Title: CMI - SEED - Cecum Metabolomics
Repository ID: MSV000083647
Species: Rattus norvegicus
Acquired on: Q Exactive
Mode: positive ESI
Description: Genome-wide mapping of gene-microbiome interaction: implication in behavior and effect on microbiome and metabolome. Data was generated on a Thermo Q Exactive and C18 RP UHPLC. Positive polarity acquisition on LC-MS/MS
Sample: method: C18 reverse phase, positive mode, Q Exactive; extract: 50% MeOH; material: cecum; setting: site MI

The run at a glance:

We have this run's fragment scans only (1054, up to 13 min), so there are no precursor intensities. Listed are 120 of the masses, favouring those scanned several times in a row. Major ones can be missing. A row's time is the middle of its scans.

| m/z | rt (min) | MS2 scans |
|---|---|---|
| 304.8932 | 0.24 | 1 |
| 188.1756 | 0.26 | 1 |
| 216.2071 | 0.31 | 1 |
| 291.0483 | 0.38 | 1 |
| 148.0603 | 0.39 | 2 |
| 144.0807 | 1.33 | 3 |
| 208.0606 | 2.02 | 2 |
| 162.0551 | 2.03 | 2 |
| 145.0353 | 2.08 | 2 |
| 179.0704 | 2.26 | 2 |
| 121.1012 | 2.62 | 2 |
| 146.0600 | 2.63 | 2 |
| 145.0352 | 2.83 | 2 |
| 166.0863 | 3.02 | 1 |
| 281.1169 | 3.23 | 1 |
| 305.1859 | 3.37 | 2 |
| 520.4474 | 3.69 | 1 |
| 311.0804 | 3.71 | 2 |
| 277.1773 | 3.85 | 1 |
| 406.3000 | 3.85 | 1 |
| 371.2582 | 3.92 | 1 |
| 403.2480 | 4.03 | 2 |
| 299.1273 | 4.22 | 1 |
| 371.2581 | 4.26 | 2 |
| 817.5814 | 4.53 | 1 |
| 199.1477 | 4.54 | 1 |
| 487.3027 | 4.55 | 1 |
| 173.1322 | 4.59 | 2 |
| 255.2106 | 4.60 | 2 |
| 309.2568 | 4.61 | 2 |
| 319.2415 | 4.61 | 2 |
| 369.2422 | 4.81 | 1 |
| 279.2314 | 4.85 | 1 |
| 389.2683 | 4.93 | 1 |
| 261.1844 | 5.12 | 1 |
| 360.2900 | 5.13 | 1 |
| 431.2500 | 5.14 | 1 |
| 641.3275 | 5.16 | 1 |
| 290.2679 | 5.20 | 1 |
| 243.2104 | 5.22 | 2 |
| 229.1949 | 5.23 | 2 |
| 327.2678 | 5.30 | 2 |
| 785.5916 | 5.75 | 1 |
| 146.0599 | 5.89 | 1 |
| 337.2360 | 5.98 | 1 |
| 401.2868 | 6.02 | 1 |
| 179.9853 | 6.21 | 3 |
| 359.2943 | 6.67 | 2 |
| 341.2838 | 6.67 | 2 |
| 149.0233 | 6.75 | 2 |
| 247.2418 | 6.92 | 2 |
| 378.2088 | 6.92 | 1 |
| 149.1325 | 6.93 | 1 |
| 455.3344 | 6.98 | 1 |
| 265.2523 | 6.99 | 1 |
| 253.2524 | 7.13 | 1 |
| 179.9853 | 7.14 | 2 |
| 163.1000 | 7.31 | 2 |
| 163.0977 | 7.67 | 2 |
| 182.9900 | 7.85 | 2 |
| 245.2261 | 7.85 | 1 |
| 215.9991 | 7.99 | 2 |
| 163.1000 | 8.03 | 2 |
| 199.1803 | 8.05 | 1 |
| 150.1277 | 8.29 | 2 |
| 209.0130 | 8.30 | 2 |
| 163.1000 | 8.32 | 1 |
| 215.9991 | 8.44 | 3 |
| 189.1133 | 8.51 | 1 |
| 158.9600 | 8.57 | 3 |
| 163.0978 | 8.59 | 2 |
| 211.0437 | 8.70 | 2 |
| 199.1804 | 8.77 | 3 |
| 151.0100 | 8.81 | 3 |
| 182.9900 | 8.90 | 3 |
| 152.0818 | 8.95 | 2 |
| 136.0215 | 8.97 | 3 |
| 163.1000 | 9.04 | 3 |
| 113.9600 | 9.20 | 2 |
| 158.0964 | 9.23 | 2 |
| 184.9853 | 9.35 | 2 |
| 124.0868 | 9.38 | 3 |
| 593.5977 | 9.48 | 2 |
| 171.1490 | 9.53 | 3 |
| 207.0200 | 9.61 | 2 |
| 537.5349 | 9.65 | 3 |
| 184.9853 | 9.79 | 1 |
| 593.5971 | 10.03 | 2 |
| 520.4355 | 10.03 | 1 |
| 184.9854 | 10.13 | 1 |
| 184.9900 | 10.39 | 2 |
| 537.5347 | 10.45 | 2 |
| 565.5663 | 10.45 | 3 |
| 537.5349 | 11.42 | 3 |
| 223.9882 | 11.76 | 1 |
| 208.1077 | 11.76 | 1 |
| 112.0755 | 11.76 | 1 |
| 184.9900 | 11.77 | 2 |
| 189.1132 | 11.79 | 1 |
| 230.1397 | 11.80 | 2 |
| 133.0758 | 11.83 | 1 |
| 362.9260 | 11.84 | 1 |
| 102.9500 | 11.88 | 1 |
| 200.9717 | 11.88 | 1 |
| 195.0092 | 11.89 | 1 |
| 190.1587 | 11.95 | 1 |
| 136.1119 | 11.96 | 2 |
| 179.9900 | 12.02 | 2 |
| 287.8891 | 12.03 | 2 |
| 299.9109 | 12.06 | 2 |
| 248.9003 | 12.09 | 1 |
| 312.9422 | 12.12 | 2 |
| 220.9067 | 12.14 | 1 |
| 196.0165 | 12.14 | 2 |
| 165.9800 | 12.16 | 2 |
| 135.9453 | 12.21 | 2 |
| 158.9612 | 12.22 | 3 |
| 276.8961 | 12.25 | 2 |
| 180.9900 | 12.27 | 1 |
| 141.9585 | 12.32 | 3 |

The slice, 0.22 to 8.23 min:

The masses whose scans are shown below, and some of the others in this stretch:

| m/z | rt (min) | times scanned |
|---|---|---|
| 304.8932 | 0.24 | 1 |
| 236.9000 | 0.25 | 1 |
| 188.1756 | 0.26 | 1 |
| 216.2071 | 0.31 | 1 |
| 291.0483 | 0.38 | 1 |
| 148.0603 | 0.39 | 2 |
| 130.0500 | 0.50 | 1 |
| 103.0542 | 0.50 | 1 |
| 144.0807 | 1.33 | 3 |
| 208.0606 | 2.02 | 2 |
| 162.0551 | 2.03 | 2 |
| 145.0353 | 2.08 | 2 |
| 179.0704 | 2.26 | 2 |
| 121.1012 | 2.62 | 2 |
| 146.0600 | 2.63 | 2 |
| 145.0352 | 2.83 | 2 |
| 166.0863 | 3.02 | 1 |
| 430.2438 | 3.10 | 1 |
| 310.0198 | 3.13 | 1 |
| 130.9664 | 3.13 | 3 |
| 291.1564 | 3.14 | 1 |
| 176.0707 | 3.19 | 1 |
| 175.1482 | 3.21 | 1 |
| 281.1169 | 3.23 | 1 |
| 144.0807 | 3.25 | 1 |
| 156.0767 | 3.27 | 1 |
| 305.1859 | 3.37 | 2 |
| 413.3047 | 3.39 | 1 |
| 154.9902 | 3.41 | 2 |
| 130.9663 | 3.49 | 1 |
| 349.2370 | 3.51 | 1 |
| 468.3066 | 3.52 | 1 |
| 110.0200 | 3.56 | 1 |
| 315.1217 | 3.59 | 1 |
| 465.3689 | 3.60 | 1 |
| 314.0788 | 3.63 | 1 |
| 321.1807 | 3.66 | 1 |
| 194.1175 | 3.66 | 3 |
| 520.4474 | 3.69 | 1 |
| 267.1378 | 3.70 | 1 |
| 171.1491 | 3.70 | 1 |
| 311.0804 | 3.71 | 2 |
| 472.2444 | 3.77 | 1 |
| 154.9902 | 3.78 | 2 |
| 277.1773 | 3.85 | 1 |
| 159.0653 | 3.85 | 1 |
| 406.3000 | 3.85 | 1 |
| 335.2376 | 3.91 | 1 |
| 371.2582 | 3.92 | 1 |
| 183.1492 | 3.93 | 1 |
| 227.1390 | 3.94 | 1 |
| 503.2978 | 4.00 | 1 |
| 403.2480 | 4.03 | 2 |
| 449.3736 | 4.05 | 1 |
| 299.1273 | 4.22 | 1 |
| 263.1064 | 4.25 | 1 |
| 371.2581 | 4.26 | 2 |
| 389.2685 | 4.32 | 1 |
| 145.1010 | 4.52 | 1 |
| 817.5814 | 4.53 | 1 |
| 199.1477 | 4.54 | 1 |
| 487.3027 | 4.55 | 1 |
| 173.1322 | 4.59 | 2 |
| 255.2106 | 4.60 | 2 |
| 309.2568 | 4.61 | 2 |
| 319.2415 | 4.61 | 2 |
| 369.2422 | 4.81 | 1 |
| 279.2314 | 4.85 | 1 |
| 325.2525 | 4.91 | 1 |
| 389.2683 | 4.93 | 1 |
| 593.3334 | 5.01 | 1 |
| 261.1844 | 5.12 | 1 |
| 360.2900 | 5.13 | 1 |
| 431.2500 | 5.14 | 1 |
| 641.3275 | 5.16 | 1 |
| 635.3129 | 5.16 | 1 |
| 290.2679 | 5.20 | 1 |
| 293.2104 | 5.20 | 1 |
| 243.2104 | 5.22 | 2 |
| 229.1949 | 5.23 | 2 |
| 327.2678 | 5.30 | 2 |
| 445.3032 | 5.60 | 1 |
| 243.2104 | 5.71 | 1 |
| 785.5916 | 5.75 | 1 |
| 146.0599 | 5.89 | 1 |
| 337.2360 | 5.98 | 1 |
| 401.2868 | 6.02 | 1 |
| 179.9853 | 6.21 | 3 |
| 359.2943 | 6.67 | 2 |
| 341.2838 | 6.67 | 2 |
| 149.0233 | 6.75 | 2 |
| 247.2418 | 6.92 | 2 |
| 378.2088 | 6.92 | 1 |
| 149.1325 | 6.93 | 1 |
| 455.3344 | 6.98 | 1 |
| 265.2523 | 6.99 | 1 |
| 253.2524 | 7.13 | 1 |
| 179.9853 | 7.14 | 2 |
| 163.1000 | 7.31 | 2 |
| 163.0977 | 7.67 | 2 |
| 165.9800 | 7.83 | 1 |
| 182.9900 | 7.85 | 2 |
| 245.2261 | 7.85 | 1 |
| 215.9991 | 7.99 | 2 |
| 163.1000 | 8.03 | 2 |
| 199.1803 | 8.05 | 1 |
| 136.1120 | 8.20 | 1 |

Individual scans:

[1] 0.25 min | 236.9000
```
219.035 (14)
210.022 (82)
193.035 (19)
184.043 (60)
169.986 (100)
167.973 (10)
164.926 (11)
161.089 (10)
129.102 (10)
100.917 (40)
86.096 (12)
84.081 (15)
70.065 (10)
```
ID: No annotation.

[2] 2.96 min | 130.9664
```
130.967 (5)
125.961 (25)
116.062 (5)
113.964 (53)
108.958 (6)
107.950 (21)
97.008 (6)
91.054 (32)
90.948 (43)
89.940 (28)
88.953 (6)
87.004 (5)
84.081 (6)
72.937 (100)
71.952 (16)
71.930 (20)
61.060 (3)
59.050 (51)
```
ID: Reads as inorganic or metal-containing ion. (p = 0.80)

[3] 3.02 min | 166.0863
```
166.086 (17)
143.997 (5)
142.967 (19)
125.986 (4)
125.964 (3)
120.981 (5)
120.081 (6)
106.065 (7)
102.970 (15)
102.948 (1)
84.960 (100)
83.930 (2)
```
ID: Ion formula C9H12NO2+; adduct and structure open. Some main peaks are unassigned, so the spectrum may be mixed.

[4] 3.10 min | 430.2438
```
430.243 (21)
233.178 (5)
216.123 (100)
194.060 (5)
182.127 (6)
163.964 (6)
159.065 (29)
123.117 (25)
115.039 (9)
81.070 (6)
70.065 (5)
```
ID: Likely COC(=O)CCC(=O)OCCN1C(C)(C)CC(OC(=O)CCC(=O)OC)CC1(C)C (C21H35NO8, [M+H]+). (p = 0.75).
Peaks:
70.065: C4H8N+
81.070: C6H9+
115.039: C5H7O3+
123.117: C9H15+
159.065: C7H11O4+
194.060: C13H8NO+
216.123: C10H18NO4+
430.243: precursor
Candidates for C21H35NO8 [M+H]+, with the chance of each:
75% COC(=O)CCC(=O)OCCN1C(C)(C)CC(OC(=O)CCC(=O)OC)CC1(C)C
25% other

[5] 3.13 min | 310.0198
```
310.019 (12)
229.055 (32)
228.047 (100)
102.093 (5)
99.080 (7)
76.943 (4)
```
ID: Ion formula probably C13H12NO4S2+. (p = 0.60).
Peaks:
228.047: C13H10NOS+
229.055: C13H11NOS+•
310.019: precursor

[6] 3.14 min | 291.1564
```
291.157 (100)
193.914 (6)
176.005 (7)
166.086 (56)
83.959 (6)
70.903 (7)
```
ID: Ion formula probably C15H24NaO4+. A better scan would help confirm this.

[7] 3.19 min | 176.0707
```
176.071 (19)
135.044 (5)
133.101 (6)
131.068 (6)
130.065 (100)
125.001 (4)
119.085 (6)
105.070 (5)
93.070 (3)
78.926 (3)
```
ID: Likely Indole-3-acetic acid, O=C(O)Cc1c[nH]c2ccccc12 (C10H9NO2, [M+H]+). (p = 0.76). Likely class: Indoles and derivatives.
Peaks:
105.070: C8H9+
130.065: C9H8N+ indolylmethyl (quinolinium)
135.044: C8H7O2+
176.071: precursor
Candidates for C10H9NO2 [M+H]+, with the chance of each:
76% Indole-3-acetic acid, O=C(O)Cc1c[nH]c2ccccc12
24% other

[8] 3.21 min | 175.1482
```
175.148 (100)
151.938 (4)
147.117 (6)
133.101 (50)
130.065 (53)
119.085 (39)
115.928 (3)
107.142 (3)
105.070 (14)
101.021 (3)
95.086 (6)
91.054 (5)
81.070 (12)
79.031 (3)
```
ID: Ion formula C13H19+; adduct and structure open. (p = 0.98).
Peaks:
81.070: C6H9+
91.054: C7H7+
95.086: C7H11+
105.070: C8H9+
119.085: C9H11+
133.101: C10H13+
147.117: C11H15+
175.148: precursor

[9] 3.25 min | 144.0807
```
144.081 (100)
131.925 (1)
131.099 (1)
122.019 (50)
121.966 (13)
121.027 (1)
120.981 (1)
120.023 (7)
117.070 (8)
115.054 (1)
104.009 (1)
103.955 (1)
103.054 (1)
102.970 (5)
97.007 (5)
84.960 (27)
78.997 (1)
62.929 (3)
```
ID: Ion formula C10H10N+; adduct and structure open. May be an in-source fragment.

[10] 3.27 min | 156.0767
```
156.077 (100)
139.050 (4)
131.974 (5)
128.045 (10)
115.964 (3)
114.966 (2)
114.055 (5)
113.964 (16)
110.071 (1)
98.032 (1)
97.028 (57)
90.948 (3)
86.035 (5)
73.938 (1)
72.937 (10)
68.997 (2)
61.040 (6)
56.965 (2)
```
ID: C6H10N3O2+; most likely C6H9N3O2 as [M+H]+. No structure assigned. (p = 0.77).
Peaks:
97.028: C5H5O2+
114.055: C5H8NO2+
128.045: C4H6N3O2+
139.050: C6H7N2O2+
156.077: precursor
Candidates for C6H9N3O2 [M+H]+, with the chance of each:
34% 5-ethyl-2-imino-1,3-diazinane-4,6-dione, CCC1C(=O)NC(=N)NC1=O
4% 2-amino-3,5,6,7a-tetrahydrofuro[2,3-d]pyrimidin-4-ol, NC1=NC2OCCC2=C(O)N1
62% other

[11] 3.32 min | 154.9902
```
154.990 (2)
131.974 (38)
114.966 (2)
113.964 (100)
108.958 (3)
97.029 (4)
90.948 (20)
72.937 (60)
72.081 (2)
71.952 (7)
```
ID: Reads as inorganic or metal-containing ion. (p = 0.80)

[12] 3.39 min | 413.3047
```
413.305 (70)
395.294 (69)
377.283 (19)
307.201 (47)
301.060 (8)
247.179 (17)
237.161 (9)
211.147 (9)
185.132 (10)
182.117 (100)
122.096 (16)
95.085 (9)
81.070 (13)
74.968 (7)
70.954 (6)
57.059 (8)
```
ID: Ion formula C27H41O3+; adduct and structure open. A better scan would help confirm this.

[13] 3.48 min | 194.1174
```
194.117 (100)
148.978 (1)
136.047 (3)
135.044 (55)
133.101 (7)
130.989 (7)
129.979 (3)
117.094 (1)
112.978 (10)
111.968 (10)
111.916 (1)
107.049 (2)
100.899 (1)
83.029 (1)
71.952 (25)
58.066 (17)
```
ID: C11H16NO2+; most likely C11H16NO2 as [M]+. No structure assigned. (p = 0.81).
Peaks:
58.066: C3H8N+
133.101: C10H13+
135.044: C8H7O2+
194.117: precursor
Candidates for C11H16NO2 [M]+, with the chance of each:
48% (4-carboxyphenyl)methyl-trimethylazanium, C[N+](C)(C)Cc1ccc(C(=O)O)cc1
3% (3-carboxyphenyl)methyl-trimethylazanium, C[N+](C)(C)Cc1cccc(C(=O)O)c1
49% other

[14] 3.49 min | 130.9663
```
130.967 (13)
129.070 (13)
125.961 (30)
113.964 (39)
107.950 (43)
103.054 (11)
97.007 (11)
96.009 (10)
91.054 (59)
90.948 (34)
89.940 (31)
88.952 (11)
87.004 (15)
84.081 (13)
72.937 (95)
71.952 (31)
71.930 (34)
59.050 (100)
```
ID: Reads as inorganic or metal-containing ion. (p = 0.80)

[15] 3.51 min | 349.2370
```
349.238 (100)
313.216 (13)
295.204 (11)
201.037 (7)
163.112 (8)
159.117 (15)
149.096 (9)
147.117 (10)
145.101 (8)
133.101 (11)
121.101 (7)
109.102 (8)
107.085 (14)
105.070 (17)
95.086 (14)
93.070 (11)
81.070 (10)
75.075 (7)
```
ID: Likely Alfadolone, CC12CC(=O)C3C(CCC4CC(O)CCC43C)C1CCC2C(=O)CO (C21H32O4, [M+H]+). (p = 0.70). Likely class: Steroids and steroid derivatives.
Peaks:
81.070: C6H9+
93.070: C7H9+
95.086: C7H11+
105.070: C8H9+
107.085: C8H11+
109.102: C8H13+
121.101: C9H13+
133.101: C10H13+
145.101: C11H13+
147.117: C11H15+
149.096: C10H13O+
159.117: C12H15+
163.112: C11H15O+
313.216: C21H29O2+
349.238: precursor
Candidates, with the chance of each:
70% Alfadolone, CC12CC(=O)C3C(CCC4CC(O)CCC43C)C1CCC2C(=O)CO as [M+H]+
7% CC(=O)C1CCC2C3CCC4CC(O)C(O)CC4(C)C3C(=O)CC12C as [M+H]+
7% CC(=O)C1(O)CCC2C3CCC4CC(O)CCC4(C)C3C(=O)CC21C as [M+H]+
4% CC12CCC(O)CC1CCC1C2C(O)CC2(C)C1CCC2(O)C(=O)CO as [M+H-H2O]+
3% CC1(O)CCC2C(CCC3C2C(=O)CC2(C)C(C(=O)CO)CCC32)C1 as [M+H]+
9% other

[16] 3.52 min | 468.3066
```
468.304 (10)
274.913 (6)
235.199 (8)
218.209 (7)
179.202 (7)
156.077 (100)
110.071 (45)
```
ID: Ion formula probably C24H42N3O6+. (p = 0.82). Likely class: Carboxylic acids and derivatives.
Peaks:
110.071: C5H8N3+
156.077: C6H10N3O2+
468.304: precursor

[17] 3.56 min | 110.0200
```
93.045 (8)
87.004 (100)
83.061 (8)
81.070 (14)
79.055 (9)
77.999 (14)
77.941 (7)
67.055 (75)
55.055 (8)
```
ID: Reads as inorganic or metal-containing ion. A better scan would help confirm this. (p = 0.90)

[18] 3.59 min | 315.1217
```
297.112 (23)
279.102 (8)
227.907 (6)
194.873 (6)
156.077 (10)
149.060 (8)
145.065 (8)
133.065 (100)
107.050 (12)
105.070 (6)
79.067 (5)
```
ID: C18H19O5+; most likely C18H18O5 as [M+H]+. No structure assigned. (p = 0.95). Likely class: Furanoid lignans.
Peaks:
105.070: C8H9+
107.050: C7H7O+
133.065: C9H9O+
145.065: C10H9O+
149.060: C9H9O2+
279.102: C18H15O3+
297.112: C18H17O4+
Candidates for C18H18O5 [M+H]+, with the chance of each:
26% 5-Hydroxyenterolactone, O=C1OCC(Cc2cccc(O)c2)C1Cc1cc(O)cc(O)c1
10% 4'-Hydroxyenterolactone, O=C1OCC(Cc2ccc(O)c(O)c2)C1Cc1cccc(O)c1
8% 4-Hydroxyenterolactone, O=C1OCC(Cc2cccc(O)c2)C1Cc1ccc(O)c(O)c1
4% 6'-Hydroxyenterolactone, O=C1OCC(Cc2cc(O)ccc2O)C1Cc1cccc(O)c1
4% 6-Hydroxyenterolactone, O=C1OCC(Cc2cccc(O)c2)C1Cc1cc(O)ccc1O
48% other

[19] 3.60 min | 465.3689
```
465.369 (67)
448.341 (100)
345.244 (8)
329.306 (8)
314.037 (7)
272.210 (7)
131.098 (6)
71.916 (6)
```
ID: Ion formula probably C27H49N2O4+. (p = 0.72).
Peaks:
329.306: C20H41O3+
448.341: C27H46NO4+
465.369: precursor

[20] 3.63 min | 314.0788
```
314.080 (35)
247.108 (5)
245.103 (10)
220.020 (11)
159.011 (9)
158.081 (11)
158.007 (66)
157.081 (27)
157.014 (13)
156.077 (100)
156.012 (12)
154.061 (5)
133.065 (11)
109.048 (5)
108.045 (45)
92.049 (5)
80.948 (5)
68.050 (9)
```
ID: Fragments with one fitting formula: 156.077 C6H10N3O2+, 154.061 C6H8N3O2+, 108.045 C6H6NO+, 68.050 C4H6N+.

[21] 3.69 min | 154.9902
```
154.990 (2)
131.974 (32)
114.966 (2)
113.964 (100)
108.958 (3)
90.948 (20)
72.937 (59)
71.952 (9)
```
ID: Reads as inorganic or metal-containing ion. (p = 0.80)

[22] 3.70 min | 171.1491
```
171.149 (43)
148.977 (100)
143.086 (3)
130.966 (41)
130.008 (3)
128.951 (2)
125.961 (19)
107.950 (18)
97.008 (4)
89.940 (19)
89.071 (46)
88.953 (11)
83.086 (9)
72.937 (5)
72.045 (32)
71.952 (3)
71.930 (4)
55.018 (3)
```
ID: Ion formula probably C9H19N2O+. Some main peaks are unassigned, so the spectrum may be mixed.

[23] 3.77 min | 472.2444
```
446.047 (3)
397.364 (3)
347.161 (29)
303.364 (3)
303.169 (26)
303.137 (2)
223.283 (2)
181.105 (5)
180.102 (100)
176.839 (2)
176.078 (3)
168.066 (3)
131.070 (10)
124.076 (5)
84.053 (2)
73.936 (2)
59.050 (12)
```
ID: Fragments with one fitting formula: 131.070 C6H11O3+, 124.076 C7H10NO+, 59.050 C3H7O+.

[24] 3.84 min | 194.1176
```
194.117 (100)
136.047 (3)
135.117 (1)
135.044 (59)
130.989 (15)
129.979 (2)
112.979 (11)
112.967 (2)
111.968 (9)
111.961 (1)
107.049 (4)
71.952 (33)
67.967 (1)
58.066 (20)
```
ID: C11H16NO2+; most likely C11H16NO2 as [M]+. No structure assigned. (p = 0.81).
Peaks:
58.066: C3H8N+
107.049: C7H7O+
135.044: C8H7O2+
194.117: precursor
Candidates for C11H16NO2 [M]+, with the chance of each:
48% (4-carboxyphenyl)methyl-trimethylazanium, C[N+](C)(C)Cc1ccc(C(=O)O)cc1
3% (3-carboxyphenyl)methyl-trimethylazanium, C[N+](C)(C)Cc1cccc(C(=O)O)c1
49% other

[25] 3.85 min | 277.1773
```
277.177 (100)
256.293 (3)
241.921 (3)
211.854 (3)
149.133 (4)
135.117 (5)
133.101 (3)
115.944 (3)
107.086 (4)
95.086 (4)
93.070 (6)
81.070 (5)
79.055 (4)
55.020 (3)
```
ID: Ion formula probably C15H26NaO3+. A better scan would help confirm this. (p = 0.70).
Peaks:
79.055: C6H7+
81.070: C6H9+
93.070: C7H9+
95.086: C7H11+
107.086: C8H11+
133.101: C10H13+
135.117: C10H15+
149.133: C11H17+
277.177: precursor

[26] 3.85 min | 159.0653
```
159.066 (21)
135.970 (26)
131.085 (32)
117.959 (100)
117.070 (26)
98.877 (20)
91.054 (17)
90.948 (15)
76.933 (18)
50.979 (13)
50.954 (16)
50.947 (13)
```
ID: Reads as inorganic or metal-containing ion. A better scan would help confirm this. (p = 0.78)

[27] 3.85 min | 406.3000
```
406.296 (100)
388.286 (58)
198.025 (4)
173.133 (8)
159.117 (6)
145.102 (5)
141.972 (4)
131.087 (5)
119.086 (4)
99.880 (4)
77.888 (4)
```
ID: Fragments with one fitting formula: 173.133 C13H17+, 159.117 C12H15+, 145.102 C11H13+.

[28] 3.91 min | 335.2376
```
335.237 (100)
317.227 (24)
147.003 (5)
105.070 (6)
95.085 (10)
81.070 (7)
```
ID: Ion formula C24H31O+; adduct and structure open. A better scan would help confirm this. (p = 0.90).
Peaks:
81.070: C6H9+
95.085: C7H11+
105.070: C8H9+
317.227: C24H29+
335.237: precursor
Candidates for C24H30O [M+H]+, with the chance of each:
10% CC12CCC(C(O)c3ccccc3)C(C)(C)C1CCc1ccccc12
5% CC1CC=C(C2(O)C3=CCC4C=CC=CC4C3C3=CCCCC32)CC1
3% Cc1ccc(C=Cc2cc3c(cc2CO)C(C)(C)CCC3(C)C)cc1
82% other

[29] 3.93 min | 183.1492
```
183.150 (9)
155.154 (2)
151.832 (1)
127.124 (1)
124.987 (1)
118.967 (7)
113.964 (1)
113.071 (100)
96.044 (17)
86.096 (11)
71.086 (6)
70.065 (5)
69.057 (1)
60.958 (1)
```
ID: C10H19N2O+; most likely C10H18N2O as [M+H]+. No structure assigned. (p = 0.85).
Peaks:
70.065: C4H8N+
71.086: C5H11+
86.096: C5H12N+
96.044: C5H6NO+
113.071: C5H9N2O+
183.150: precursor

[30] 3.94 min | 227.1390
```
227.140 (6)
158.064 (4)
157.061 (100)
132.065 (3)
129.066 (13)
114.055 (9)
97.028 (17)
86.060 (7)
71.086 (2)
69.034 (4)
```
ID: Tentatively pentobarbital, CCCC(C)C1(CC)C(=O)NC(=O)NC1=O (C11H18N2O3, [M+H]+). (p = 0.56). Likely class: Azolidines.
Peaks:
86.060: C4H8NO+
97.028: C5H5O2+
114.055: C5H8NO2+
129.066: C5H9N2O2+
157.061: C6H9N2O3+
227.140: precursor
Candidates for C11H18N2O3 [M+H]+, with the chance of each:
56% pentobarbital, CCCC(C)C1(CC)C(=O)NC(=O)NC1=O
6% 5-ethyl-5-pentan-3-yl-1,3-diazinane-2,4,6-trione, CCC(CC)C1(CC)C(=O)NC(=O)NC1=O
6% Amobarbital, CCC1(CCC(C)C)C(=O)N=C(O)NC1=O
5% 5-ethyl-1-pentan-2-yl-1,3-diazinane-2,4,6-trione, CCCC(C)N1C(=O)NC(=O)C(CC)C1=O
27% other

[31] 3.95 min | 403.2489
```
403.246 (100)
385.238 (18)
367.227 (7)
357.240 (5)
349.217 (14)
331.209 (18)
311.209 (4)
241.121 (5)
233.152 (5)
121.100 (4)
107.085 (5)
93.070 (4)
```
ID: Ion formula probably C24H35O5+. A better scan would help confirm this. (p = 0.86).
Peaks:
93.070: C7H9+
107.085: C8H11+
121.100: C9H13+
349.217: C24H29O2+
367.227: C24H31O3+
385.238: C24H33O4+
403.246: precursor
Candidates for C24H34O5 [M+H]+, with the chance of each:
7% Dehydrocholic acid, CC(CCC(=O)O)C1CCC2C3C(=O)CC4CC(=O)CCC4(C)C3CC(=O)C12C
5% CC12CCC(O)CC1CCC1C2CCC2(C)C(c3ccoc(=O)c3)C(O)CC12O
5% Bufogenin B, CC12CCC(O)CC1CCC1C2CCC2(C)C(c3ccc(=O)oc3)C(O)CC12O
83% other

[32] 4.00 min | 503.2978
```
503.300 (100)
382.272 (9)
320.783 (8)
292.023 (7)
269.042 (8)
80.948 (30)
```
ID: Ion formula probably C27H44NaO7+.

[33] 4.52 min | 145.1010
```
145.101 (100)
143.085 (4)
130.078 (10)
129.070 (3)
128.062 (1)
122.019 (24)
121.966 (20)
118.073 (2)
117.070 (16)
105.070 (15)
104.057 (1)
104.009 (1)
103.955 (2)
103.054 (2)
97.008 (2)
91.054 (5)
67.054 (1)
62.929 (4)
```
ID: Ion formula C11H13+; adduct and structure open. A better scan would help confirm this.

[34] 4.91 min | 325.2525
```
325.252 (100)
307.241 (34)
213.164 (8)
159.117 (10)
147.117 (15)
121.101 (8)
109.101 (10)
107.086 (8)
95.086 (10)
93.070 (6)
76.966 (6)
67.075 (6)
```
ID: Ion formula C23H33O+; adduct and structure open. (p = 0.97).
Peaks:
93.070: C7H9+
95.086: C7H11+
107.086: C8H11+
109.101: C8H13+
121.101: C9H13+
147.117: C11H15+
159.117: C12H15+
213.164: C16H21+
325.252: precursor

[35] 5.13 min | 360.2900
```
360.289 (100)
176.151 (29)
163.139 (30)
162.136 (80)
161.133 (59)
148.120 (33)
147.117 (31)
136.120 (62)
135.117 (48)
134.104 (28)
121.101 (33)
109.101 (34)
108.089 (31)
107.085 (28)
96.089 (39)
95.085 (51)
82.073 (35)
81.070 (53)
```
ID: Fragments with one fitting formula: 161.133 C12H17+, 147.117 C11H15+, 135.117 C10H15+, 121.101 C9H13+, 109.101 C8H13+, 107.085 C8H11+, 95.085 C7H11+, 81.070 C6H9+.

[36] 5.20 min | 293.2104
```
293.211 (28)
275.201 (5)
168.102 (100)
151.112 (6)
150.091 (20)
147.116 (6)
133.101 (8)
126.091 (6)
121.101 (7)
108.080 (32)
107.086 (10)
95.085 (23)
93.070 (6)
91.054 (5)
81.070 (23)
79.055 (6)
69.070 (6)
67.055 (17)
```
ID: Ion formula C18H29O3+; adduct and structure open. Some main peaks are unassigned, so the spectrum may be mixed.

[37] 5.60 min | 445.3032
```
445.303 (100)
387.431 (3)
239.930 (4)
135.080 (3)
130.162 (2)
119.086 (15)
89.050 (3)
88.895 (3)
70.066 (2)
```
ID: Fragments with one fitting formula: 135.080 C9H11O+, 119.086 C9H11+.

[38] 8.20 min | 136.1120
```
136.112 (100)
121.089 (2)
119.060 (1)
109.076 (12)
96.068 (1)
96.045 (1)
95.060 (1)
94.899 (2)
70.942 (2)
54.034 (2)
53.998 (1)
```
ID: Ion formula C9H14N+; adduct and structure open.

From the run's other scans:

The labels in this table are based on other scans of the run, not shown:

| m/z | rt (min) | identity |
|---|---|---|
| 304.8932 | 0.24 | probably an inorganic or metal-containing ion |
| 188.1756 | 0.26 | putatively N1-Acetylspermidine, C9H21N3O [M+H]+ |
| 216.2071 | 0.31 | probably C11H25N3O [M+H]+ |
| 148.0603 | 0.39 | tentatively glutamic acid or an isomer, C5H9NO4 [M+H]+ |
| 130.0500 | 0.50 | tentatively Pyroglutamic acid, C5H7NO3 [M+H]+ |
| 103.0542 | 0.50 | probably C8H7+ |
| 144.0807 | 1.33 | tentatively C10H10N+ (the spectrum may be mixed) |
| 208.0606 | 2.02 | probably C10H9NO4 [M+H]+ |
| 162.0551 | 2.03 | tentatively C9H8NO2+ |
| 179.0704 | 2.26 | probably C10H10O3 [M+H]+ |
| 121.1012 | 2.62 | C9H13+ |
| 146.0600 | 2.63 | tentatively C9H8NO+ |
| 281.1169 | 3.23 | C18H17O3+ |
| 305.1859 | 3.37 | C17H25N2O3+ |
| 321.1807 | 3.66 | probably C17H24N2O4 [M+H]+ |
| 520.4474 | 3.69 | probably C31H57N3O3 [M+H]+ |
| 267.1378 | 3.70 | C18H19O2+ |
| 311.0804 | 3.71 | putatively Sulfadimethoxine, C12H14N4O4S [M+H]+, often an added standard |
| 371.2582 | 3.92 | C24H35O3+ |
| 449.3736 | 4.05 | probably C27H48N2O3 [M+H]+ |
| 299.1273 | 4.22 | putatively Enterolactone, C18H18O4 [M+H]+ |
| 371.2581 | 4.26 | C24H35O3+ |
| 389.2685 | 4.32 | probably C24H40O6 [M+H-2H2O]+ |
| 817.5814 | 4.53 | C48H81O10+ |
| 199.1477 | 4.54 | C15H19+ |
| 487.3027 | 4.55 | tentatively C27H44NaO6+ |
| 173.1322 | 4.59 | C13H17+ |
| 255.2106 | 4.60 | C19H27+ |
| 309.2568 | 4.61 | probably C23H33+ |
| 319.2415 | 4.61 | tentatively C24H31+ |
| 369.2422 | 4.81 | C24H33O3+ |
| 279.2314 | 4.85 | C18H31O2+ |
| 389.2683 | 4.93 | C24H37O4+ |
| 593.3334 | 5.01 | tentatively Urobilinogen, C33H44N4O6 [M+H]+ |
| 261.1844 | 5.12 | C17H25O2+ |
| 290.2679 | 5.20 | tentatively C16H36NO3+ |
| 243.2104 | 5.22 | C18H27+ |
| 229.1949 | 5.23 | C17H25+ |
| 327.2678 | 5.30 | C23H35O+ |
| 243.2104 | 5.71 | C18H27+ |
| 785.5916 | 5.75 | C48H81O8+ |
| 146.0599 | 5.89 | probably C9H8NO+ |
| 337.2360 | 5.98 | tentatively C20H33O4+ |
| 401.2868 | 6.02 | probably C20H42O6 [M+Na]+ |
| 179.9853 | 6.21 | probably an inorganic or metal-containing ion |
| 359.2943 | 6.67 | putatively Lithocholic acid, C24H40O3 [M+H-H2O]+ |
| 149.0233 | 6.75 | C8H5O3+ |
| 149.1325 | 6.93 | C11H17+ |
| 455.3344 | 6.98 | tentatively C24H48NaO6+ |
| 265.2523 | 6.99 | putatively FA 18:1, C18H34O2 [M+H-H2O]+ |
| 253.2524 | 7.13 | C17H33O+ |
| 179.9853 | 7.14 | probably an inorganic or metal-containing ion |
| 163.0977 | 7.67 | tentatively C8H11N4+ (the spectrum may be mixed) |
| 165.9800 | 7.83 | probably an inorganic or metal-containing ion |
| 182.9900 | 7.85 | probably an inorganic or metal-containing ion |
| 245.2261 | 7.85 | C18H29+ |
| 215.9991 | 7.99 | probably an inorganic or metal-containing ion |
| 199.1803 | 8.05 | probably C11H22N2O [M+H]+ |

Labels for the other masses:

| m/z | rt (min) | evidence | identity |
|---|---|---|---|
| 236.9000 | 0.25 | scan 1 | unknown |
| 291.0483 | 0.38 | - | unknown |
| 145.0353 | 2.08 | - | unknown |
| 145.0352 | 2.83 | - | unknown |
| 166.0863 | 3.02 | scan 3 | probably C9H12NO2+ (the spectrum may be mixed) |
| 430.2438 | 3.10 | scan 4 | likely COC(=O)CCC(=O)OCCN1C(C)(C)CC(OC(=O)CCC(=O)OC)CC1(C)C, C21H35NO8 [M+H]+, usually a lab contaminant |
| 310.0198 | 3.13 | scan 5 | tentatively C13H12NO4S2+ |
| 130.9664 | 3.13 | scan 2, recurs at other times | probably an inorganic or metal-containing ion (perhaps background, or a peak's tail) |
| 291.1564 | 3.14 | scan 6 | tentatively C15H24NaO4+ |
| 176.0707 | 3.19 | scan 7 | likely Indole-3-acetic acid, C10H9NO2 [M+H]+ |
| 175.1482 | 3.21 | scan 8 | C13H19+ |
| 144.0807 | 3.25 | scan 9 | probably C10H10N+ |
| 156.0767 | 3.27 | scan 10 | probably C6H9N3O2 [M+H]+ |
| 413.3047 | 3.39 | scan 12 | probably C27H41O3+ |
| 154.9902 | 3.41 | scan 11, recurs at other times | probably an inorganic or metal-containing ion (perhaps background, or a peak's tail) |
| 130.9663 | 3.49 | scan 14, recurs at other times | probably an inorganic or metal-containing ion (perhaps background, or a peak's tail) |
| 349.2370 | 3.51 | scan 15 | likely Alfadolone, C21H32O4 [M+H]+ |
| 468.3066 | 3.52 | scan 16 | tentatively C24H42N3O6+ |
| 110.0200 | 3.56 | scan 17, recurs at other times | probably an inorganic or metal-containing ion (perhaps background, or a peak's tail) |
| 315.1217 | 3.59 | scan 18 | probably C18H18O5 [M+H]+ |
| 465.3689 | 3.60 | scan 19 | tentatively C27H49N2O4+ |
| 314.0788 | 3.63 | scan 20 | unknown |
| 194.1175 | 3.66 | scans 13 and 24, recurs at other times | probably C11H16NO2 [M]+ (perhaps background, or a peak's tail) |
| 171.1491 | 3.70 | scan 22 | tentatively C9H19N2O+ (the spectrum may be mixed) |
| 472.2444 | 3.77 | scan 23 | unknown |
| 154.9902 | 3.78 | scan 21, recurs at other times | probably an inorganic or metal-containing ion (perhaps background, or a peak's tail) |
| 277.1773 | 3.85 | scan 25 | tentatively C15H26NaO3+ |
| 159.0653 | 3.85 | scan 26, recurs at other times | probably an inorganic or metal-containing ion (perhaps background, or a peak's tail) |
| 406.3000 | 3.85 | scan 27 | unknown |
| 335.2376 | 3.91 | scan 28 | probably C24H31O+ |
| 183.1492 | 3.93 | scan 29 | probably C10H18N2O [M+H]+ |
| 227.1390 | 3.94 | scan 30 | tentatively pentobarbital, C11H18N2O3 [M+H]+ |
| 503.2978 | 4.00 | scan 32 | tentatively C27H44NaO7+ |
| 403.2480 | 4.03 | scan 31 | tentatively C24H35O5+ |
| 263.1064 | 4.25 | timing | probably [M+H-2H2O]+ of the molecule that gives 299.1273 (putatively Enterolactone) |
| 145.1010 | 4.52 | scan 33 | probably C11H13+ |
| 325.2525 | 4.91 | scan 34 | C23H33O+ |
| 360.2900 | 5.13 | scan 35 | unknown |
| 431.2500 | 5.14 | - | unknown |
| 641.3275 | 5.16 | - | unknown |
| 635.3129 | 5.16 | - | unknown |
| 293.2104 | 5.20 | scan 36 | probably C18H29O3+ (the spectrum may be mixed) |
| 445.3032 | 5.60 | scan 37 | unknown |
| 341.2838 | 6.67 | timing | probably [M+H-2H2O]+ of the molecule that gives 359.2943 (putatively Lithocholic acid) |
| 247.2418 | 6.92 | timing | probably [M+H-2H2O]+ of the molecule that gives 265.2523 (putatively FA 18:1) |
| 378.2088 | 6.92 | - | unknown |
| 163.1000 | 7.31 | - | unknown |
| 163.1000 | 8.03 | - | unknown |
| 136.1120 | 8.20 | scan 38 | probably C9H14N+ |

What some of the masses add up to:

- At 4.22 min, 2 masses probably come from one molecule, putatively Enterolactone (C18H18O4): 299.1273 [M+H]+ and 263.1064 [M+H-2H2O]+.
- At 6.67 min, 2 masses probably come from one molecule, putatively Lithocholic acid (C24H40O3): 359.2943 [M+H-H2O]+ and 341.2838 [M+H-2H2O]+.
- At 6.99 min, 2 masses probably come from one molecule, putatively FA 18:1 (C18H34O2): 265.2523 [M+H-H2O]+ and 247.2418 [M+H-2H2O]+.